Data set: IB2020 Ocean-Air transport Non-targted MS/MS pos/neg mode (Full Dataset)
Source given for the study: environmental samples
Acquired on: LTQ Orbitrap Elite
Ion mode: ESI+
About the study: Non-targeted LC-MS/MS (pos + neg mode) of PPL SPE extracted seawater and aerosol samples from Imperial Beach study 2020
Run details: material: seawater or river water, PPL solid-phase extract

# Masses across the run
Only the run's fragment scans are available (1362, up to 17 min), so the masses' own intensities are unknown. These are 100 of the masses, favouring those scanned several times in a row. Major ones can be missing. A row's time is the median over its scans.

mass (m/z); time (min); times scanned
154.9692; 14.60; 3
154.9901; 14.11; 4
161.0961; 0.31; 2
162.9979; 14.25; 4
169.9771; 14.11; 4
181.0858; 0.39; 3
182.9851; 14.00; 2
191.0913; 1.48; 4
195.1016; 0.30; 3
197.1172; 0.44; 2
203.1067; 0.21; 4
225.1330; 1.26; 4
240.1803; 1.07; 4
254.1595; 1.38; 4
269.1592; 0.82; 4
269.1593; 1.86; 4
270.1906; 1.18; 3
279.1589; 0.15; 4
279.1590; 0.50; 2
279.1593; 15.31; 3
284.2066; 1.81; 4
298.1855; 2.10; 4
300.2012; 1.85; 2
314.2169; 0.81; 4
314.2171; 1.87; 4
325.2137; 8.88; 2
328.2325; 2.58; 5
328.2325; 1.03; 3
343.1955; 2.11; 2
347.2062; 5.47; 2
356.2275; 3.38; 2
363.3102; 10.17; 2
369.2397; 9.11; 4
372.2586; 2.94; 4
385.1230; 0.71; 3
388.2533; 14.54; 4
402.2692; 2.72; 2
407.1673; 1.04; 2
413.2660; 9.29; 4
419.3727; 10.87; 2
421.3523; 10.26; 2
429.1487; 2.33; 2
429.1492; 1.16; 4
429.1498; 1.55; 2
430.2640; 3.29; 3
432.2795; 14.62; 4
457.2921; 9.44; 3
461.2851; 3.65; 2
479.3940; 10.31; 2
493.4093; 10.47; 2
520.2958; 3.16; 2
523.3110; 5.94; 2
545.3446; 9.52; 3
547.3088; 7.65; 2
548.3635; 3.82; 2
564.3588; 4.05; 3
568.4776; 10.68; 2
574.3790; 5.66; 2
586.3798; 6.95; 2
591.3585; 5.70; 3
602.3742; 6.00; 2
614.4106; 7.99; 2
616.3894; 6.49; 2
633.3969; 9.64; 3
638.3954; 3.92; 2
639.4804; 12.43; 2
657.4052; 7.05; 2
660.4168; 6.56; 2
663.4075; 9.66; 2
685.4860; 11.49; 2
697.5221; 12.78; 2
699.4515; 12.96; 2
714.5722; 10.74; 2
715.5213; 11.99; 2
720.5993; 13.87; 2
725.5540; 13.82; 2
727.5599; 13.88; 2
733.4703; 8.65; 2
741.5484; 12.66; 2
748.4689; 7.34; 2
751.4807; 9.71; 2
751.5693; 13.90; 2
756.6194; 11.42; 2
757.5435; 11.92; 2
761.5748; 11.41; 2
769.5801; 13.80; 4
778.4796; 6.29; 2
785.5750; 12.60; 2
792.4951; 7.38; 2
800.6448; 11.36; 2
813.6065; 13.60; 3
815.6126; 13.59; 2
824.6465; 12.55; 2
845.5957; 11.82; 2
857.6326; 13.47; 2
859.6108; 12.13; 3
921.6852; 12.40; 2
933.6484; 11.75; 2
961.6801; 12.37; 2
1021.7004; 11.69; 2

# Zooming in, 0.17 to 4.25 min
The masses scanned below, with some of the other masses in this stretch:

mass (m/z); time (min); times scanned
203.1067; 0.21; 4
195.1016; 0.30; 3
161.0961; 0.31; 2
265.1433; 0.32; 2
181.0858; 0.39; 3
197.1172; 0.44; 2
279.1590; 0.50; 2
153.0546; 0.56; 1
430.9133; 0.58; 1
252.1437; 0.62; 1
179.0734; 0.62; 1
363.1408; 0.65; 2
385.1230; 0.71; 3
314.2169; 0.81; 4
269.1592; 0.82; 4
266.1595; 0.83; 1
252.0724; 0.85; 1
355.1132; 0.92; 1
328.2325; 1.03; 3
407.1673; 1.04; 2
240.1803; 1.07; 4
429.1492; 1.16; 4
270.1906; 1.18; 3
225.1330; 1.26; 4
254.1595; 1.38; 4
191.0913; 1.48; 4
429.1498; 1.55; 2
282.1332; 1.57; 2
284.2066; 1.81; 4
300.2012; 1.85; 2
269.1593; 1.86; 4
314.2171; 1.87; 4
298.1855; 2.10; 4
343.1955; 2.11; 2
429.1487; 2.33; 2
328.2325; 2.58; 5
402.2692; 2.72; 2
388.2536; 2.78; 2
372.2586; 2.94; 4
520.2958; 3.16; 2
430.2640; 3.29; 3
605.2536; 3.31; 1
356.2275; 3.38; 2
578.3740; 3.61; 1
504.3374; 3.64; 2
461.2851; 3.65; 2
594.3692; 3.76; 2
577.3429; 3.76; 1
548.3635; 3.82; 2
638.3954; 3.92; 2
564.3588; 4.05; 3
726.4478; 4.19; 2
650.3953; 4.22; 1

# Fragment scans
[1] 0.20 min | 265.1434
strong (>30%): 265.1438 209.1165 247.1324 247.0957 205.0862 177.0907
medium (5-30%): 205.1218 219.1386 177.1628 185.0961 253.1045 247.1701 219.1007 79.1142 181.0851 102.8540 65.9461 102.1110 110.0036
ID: Composition C15H21O4+; not identified further.

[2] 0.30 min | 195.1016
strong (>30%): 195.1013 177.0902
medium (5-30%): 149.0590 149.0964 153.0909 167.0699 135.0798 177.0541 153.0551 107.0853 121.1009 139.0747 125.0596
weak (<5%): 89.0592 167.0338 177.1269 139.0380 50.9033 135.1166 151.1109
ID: C11H15O3+; most likely C11H14O3 as [M+H]+. No structure assigned.
Peaks: 195.1013: C11H15O3+ (precursor); 177.0902: C11H13O2+ loss of H2O; 167.0699: C9H11O3+ loss of C2H4; 153.0909: C9H13O2+ loss of C2H2O; 151.1109: C10H15O+ loss of CO2; 149.0590: C9H9O2+ loss of C2H6O; 139.0747: C8H11O2+ loss of C3H4O; 139.0380: C7H7O3+ loss of C4H8; 135.0798: C9H11O+ loss of C2H4O2; 125.0596: C7H9O2+ loss of C4H6O; 121.1009: C9H13+ loss of C2H2O3; 107.0853: C8H11+ loss of C3H4O3

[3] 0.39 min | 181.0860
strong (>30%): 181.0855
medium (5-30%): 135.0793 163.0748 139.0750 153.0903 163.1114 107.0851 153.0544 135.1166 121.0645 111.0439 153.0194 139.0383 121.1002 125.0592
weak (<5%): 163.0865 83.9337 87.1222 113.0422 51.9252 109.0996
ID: C10H13O3+; most likely C10H12O3 as [M+H]+. No structure assigned.
Peaks: 181.0855: C10H13O3+ (precursor); 163.0748: C10H11O2+ loss of H2O; 153.0903: C9H13O2+ loss of CO; 153.0544: C8H9O3+ loss of C2H4; 139.0750: C8H11O2+ loss of C2H2O; 139.0383: C7H7O3+ loss of C3H6; 135.0793: C9H11O+ loss of CH2O2; 125.0592: C7H9O2+ loss of C3H4O; 121.0645: C8H9O+ loss of C2H4O2; 111.0439: C6H7O2+ loss of C4H6O; 107.0851: C8H11+ loss of C2H2O3

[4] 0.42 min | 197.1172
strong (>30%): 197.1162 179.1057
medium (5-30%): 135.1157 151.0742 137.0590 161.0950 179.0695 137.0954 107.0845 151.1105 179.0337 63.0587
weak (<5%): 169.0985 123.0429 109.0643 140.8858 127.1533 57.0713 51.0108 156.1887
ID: Likely Loliolide, CC1(C)CC(O)CC2(C)OC(=O)C=C12 or a close isomer (C11H16O3, [M+H]+). Likely class: Benzofurans.
Structure candidates for C11H16O3 [M+H]+, most likely first: 0.42 Loliolide, CC1(C)CC(O)CC2(C)OC(=O)C=C12; 0.58 other
Peaks: 197.1162: C11H17O3+ (precursor); 179.1057: C11H15O2+ loss of H2O; 161.0950: C11H13O+ loss of 2 H2O; 151.1105: C10H15O+ loss of CH2O2; 151.0742: C9H11O2+ loss of C2H6O; 137.0954: C9H13O+ loss of C2H4O2; 137.0590: C8H9O2+ loss of C3H8O; 135.1157: C10H15+ loss of CH2O3; 123.0429: C7H7O2+ loss of C4H10O; 109.0643: C7H9O+ loss of C4H8O2; 107.0845: C8H11+ loss of C3H6O3

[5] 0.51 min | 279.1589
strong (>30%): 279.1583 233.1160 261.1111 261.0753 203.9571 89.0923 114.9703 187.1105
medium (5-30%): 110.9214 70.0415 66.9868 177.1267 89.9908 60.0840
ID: C16H23O4+; most likely C16H22O4 as [M+H]+. No structure assigned.

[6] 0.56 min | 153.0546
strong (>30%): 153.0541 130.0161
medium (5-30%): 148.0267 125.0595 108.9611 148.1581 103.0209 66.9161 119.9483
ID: Composition C8H9O3+; not identified further. A better scan would help confirm this.

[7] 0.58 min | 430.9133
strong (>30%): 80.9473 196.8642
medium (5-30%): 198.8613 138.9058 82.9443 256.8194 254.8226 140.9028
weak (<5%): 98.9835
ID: Likely salt cluster ion.

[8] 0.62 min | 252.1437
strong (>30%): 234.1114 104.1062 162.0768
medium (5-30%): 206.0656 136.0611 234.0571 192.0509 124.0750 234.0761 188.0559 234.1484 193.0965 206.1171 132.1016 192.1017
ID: Tentative composition C10H22NO6+. A better scan would help confirm this.

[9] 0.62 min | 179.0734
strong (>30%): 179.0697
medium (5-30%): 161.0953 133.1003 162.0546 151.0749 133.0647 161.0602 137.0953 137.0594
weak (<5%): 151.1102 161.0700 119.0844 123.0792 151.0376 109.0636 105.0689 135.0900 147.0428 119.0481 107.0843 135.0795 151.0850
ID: Composition C7H15O3S+; not identified further. A better scan would help confirm this.

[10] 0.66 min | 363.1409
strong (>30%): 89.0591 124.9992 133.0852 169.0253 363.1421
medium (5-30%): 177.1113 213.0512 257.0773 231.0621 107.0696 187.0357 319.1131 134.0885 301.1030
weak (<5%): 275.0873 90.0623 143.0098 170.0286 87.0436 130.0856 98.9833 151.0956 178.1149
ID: Tentatively hexaethylene glycol monophosphate, O=P(O)(O)OCCOCCOCCOCCOCCOCCO (C12H27O10P, [M+H]+). Likely class: Organic phosphoric acids and derivatives.
Structure candidates for C12H27O10P [M+H]+, most likely first: 0.65 hexaethylene glycol monophosphate, O=P(O)(O)OCCOCCOCCOCCOCCOCCO; 0.11 bis[2-[2-(2-hydroxyethoxy)ethoxy]ethyl] hydrogen phosphate, O=P(O)(OCCOCCOCCO)OCCOCCOCCO; 0.24 other
Peaks: 363.1421: C12H28O10P+ (precursor); 319.1131: C10H24O9P+ loss of C2H4O; 301.1030: C10H22O8P+ loss of C2H6O2; 275.0873: C8H20O8P+ loss of C4H8O2; 257.0773: C8H18O7P+; 231.0621: C6H16O7P+; 213.0512: C6H14O6P+; 187.0357: C4H12O6P+; 169.0253: C4H10O5P+; 124.9992: C2H6O4P+; 107.0696: C4H11O3+; 89.0591: C4H9O2+

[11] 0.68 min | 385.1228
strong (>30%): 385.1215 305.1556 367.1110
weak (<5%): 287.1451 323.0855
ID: Elutes with scan 10, and the two masses fit one molecule, C12H27O10P, as [M+H]+ there and [M+Na]+ here. Tentatively hexaethylene glycol monophosphate, O=P(O)(O)OCCOCCOCCOCCOCCOCCO or a related isomer (C12H27O10P, [M+Na]+). Likely class: Organic phosphoric acids and derivatives.
Structure candidates for C12H27O10P [M+Na]+, most likely first: 0.43 hexaethylene glycol monophosphate, O=P(O)(O)OCCOCCOCCOCCOCCOCCO; 0.57 other
Peaks: 385.1215: C12H27NaO10P+ (precursor); 367.1110: C12H25NaO9P+ loss of H2O; 305.1556: C12H26NaO7+ loss of HPO3; 287.1451: C12H24NaO6+ loss of H3PO4

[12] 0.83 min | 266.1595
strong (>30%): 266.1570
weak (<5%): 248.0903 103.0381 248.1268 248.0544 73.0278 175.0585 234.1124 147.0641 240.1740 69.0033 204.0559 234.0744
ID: By mass alone: 103.0381 C4H7O3+, 73.0278 C3H5O2+.

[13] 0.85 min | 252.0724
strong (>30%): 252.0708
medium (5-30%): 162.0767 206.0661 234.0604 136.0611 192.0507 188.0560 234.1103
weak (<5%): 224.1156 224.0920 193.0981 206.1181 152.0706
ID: Tentatively 2-(9H-purin-6-ylamino)butanedioic acid, O=C(O)CC(Nc1ncnc2[nH]cnc12)C(=O)O (C9H9N5O4, [M+H]+). Likely class: Carboxylic acids and derivatives.
Structure candidates for C9H9N5O4 [M+H]+, most likely first: 0.69 2-(9H-purin-6-ylamino)butanedioic acid, O=C(O)CC(Nc1ncnc2[nH]cnc12)C(=O)O; 0.31 other
Peaks: 252.0708: C9H10N5O4+ (precursor); 234.0604: C9H8N5O3+ loss of H2O; 206.0661: C8H8N5O2+ loss of CH2O2; 192.0507: C7H6N5O2+ loss of C2H4O2; 188.0560: C8H6N5O+ loss of CH2O2 + H2O; 162.0767: C7H8N5+ loss of C2H2O4; 136.0611: C5H6N5+

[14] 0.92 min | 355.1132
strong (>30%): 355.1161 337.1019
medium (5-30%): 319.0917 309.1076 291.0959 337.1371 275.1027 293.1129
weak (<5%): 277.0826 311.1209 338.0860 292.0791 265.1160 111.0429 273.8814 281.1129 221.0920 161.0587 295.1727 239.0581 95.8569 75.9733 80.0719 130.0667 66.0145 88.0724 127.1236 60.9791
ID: Mass differences fit H2O to 337.1019, 2 H2O to 319.0917, CH2O2 + H2O to 291.0959.

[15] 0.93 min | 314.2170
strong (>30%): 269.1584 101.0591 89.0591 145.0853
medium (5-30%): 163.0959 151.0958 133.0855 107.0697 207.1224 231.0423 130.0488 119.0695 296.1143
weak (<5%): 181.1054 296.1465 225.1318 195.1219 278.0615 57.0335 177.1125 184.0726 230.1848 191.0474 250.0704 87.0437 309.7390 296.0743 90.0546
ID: C13H32NO7+; most likely C13H28O7 as [M+NH4]+. No structure assigned.
Peaks: 269.1584: C11H25O7+ loss of C2H7N; 225.1318: C9H21O6+ loss of C4H11NO; 195.1219: C8H19O5+; 181.1054: C7H17O5+; 163.0959: C7H15O4+; 151.0958: C6H15O4+; 145.0853: C7H13O3+; 119.0695: C5H11O3+; 107.0697: C4H11O3+; 101.0591: C5H9O2+; 89.0591: C4H9O2+

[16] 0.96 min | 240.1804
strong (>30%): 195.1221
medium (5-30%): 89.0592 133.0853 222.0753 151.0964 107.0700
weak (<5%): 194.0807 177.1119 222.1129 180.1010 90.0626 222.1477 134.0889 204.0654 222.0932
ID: [M+NH4]+ of C10H22O5, probably 3,6,9,12-Tetraoxatetradecan-1-ol, CCOCCOCCOCCOCCO. Likely class: Organooxygen compounds. A better scan would help confirm this.
Structure candidates for C10H22O5 [M+NH4]+, most likely first: 0.72 3,6,9,12-Tetraoxatetradecan-1-ol, CCOCCOCCOCCOCCO; 0.28 other
Peaks: 195.1221: C8H19O5+ loss of C2H7N; 151.0964: C6H15O4+ loss of C4H11NO; 107.0700: C4H11O3+; 89.0592: C4H9O2+

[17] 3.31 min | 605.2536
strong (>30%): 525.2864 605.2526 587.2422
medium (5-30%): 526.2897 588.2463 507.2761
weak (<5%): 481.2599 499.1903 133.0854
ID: C22H47NaO15P+; most likely C22H47O15P as [M+Na]+. No structure assigned.
Structure candidates for C22H47O15P [M+Na]+, most likely first: 0.15 O=P(O)(O)OCCOCCOCCOCCOCCOCCOCCOCCOCCOCCOCCO (in silico); 0.85 other
Peaks: 605.2526: C22H47NaO15P+ (precursor); 587.2422: C22H45NaO14P+ loss of H2O; 525.2864: C22H46NaO12+ loss of HPO3; 507.2761: C22H44NaO11+ loss of H3PO4

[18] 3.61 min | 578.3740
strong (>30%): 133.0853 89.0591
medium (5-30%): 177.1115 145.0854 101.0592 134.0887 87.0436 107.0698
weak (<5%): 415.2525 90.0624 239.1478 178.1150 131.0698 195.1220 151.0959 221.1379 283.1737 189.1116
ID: C25H56NO13+; most likely C25H52O13 as [M+NH4]+. No structure assigned. Likely class: Organooxygen compounds.
Peaks: 145.0854: C7H13O3+; 107.0698: C4H11O3+; 101.0592: C5H9O2+; 89.0591: C4H9O2+; 87.0436: C4H7O2+

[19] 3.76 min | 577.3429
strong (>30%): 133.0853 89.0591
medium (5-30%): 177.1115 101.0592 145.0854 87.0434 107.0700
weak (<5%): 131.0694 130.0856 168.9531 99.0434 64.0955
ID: Composition C25H53O14+; not identified further.
Peaks: 145.0854: C7H13O3+; 107.0700: C4H11O3+; 101.0592: C5H9O2+; 89.0591: C4H9O2+; 87.0434: C4H7O2+

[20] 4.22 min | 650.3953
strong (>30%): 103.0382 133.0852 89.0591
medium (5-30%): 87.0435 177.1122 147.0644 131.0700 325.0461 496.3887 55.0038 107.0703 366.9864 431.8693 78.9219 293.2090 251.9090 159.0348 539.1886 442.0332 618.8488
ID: C28H60NO15+; most likely C28H56O15 as [M+NH4]+. No structure assigned. Likely class: Carboxylic acids and derivatives.
Structure candidates for C28H56O15 [M+NH4]+, most likely first: 0.06 CCOC(=O)COCCOCCOCCOCCOCCOCCOCCOCCOCCOCCOCCOCCO (in silico); 0.04 COC(=O)CCOCCOCCOCCOCCOCCOCCOCCOCCOCCOCCOCCOCCO; 0.90 other
Peaks: 293.2090: C18H29O3+; 147.0644: C6H11O4+; 131.0700: C6H11O3+; 107.0703: C4H11O3+; 103.0382: C4H7O3+; 89.0591: C4H9O2+; 87.0435: C4H7O2+

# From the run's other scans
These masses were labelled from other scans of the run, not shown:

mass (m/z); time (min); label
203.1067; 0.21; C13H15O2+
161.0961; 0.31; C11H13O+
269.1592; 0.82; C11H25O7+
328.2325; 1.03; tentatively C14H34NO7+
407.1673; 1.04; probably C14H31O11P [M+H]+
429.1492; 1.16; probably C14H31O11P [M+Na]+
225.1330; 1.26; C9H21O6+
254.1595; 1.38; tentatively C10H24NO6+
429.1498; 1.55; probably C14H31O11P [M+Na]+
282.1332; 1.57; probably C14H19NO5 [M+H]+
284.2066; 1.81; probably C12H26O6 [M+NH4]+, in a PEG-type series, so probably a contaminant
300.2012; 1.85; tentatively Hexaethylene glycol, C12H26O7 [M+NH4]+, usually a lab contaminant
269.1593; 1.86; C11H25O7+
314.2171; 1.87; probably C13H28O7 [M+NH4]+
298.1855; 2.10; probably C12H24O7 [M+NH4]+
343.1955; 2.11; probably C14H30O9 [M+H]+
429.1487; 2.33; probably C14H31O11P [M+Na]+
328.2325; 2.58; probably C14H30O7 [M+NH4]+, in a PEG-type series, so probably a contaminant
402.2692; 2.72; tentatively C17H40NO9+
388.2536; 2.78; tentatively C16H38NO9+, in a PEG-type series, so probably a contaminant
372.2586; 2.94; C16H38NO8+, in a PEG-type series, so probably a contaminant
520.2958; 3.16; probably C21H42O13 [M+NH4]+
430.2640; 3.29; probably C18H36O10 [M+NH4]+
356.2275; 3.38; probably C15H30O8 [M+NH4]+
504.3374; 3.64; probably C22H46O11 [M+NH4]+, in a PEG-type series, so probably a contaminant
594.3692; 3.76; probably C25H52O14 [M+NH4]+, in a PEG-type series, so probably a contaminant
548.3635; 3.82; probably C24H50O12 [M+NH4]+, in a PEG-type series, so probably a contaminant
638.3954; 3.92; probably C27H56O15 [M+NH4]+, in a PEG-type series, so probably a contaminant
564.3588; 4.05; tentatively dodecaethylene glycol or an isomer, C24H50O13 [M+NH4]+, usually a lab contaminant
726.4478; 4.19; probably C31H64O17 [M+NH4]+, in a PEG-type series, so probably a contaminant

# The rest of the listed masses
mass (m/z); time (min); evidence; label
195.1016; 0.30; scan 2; probably C11H14O3 [M+H]+
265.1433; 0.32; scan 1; probably C15H21O4+
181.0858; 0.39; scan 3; probably C10H12O3 [M+H]+
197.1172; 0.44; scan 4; likely Loliolide or an isomer, C11H16O3 [M+H]+
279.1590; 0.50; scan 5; probably C16H22O4 [M+H]+
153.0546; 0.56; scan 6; probably C8H9O3+
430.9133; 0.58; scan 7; probably a salt cluster ion
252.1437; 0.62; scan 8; tentatively C10H22NO6+
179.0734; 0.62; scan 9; probably C7H15O3S+
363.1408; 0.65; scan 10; tentatively hexaethylene glycol monophosphate, C12H27O10P [M+H]+, usually a lab contaminant
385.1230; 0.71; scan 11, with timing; probably [M+Na]+ of the molecule that gives 363.1408 (tentatively hexaethylene glycol monophosphate), usually a lab contaminant
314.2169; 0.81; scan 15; probably C13H28O7 [M+NH4]+
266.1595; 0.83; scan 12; unassigned
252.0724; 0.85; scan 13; tentatively 2-(9H-purin-6-ylamino)butanedioic acid, C9H9N5O4 [M+H]+
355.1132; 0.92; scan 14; unassigned
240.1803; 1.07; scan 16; likely 3,6,9,12-Tetraoxatetradecan-1-ol, C10H22O5 [M+NH4]+, usually a lab contaminant
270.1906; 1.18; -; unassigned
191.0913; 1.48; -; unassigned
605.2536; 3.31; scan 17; probably C22H47O15P [M+Na]+
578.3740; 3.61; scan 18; probably C25H52O13 [M+NH4]+
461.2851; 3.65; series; likely an ethoxylated polymer, in a series 44.026 Da apart in neutral mass
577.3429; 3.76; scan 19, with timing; probably [M+H]+ of the molecule that gives 594.3692 (C25H52O14), in a PEG-type series, so probably a contaminant
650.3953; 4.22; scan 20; probably C28H56O15 [M+NH4]+, in a PEG-type series, so probably a contaminant

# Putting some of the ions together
- At 0.65 min, 2 masses probably come from one molecule, tentatively hexaethylene glycol monophosphate (C12H27O10P), usually a lab contaminant: 363.1408 [M+H]+ and 385.1230 [M+Na]+.
- At 3.76 min, 2 masses probably come from one molecule, C25H52O14, in a PEG-type series, so probably a contaminant: 594.3692 [M+NH4]+ and 577.3429 [M+H]+.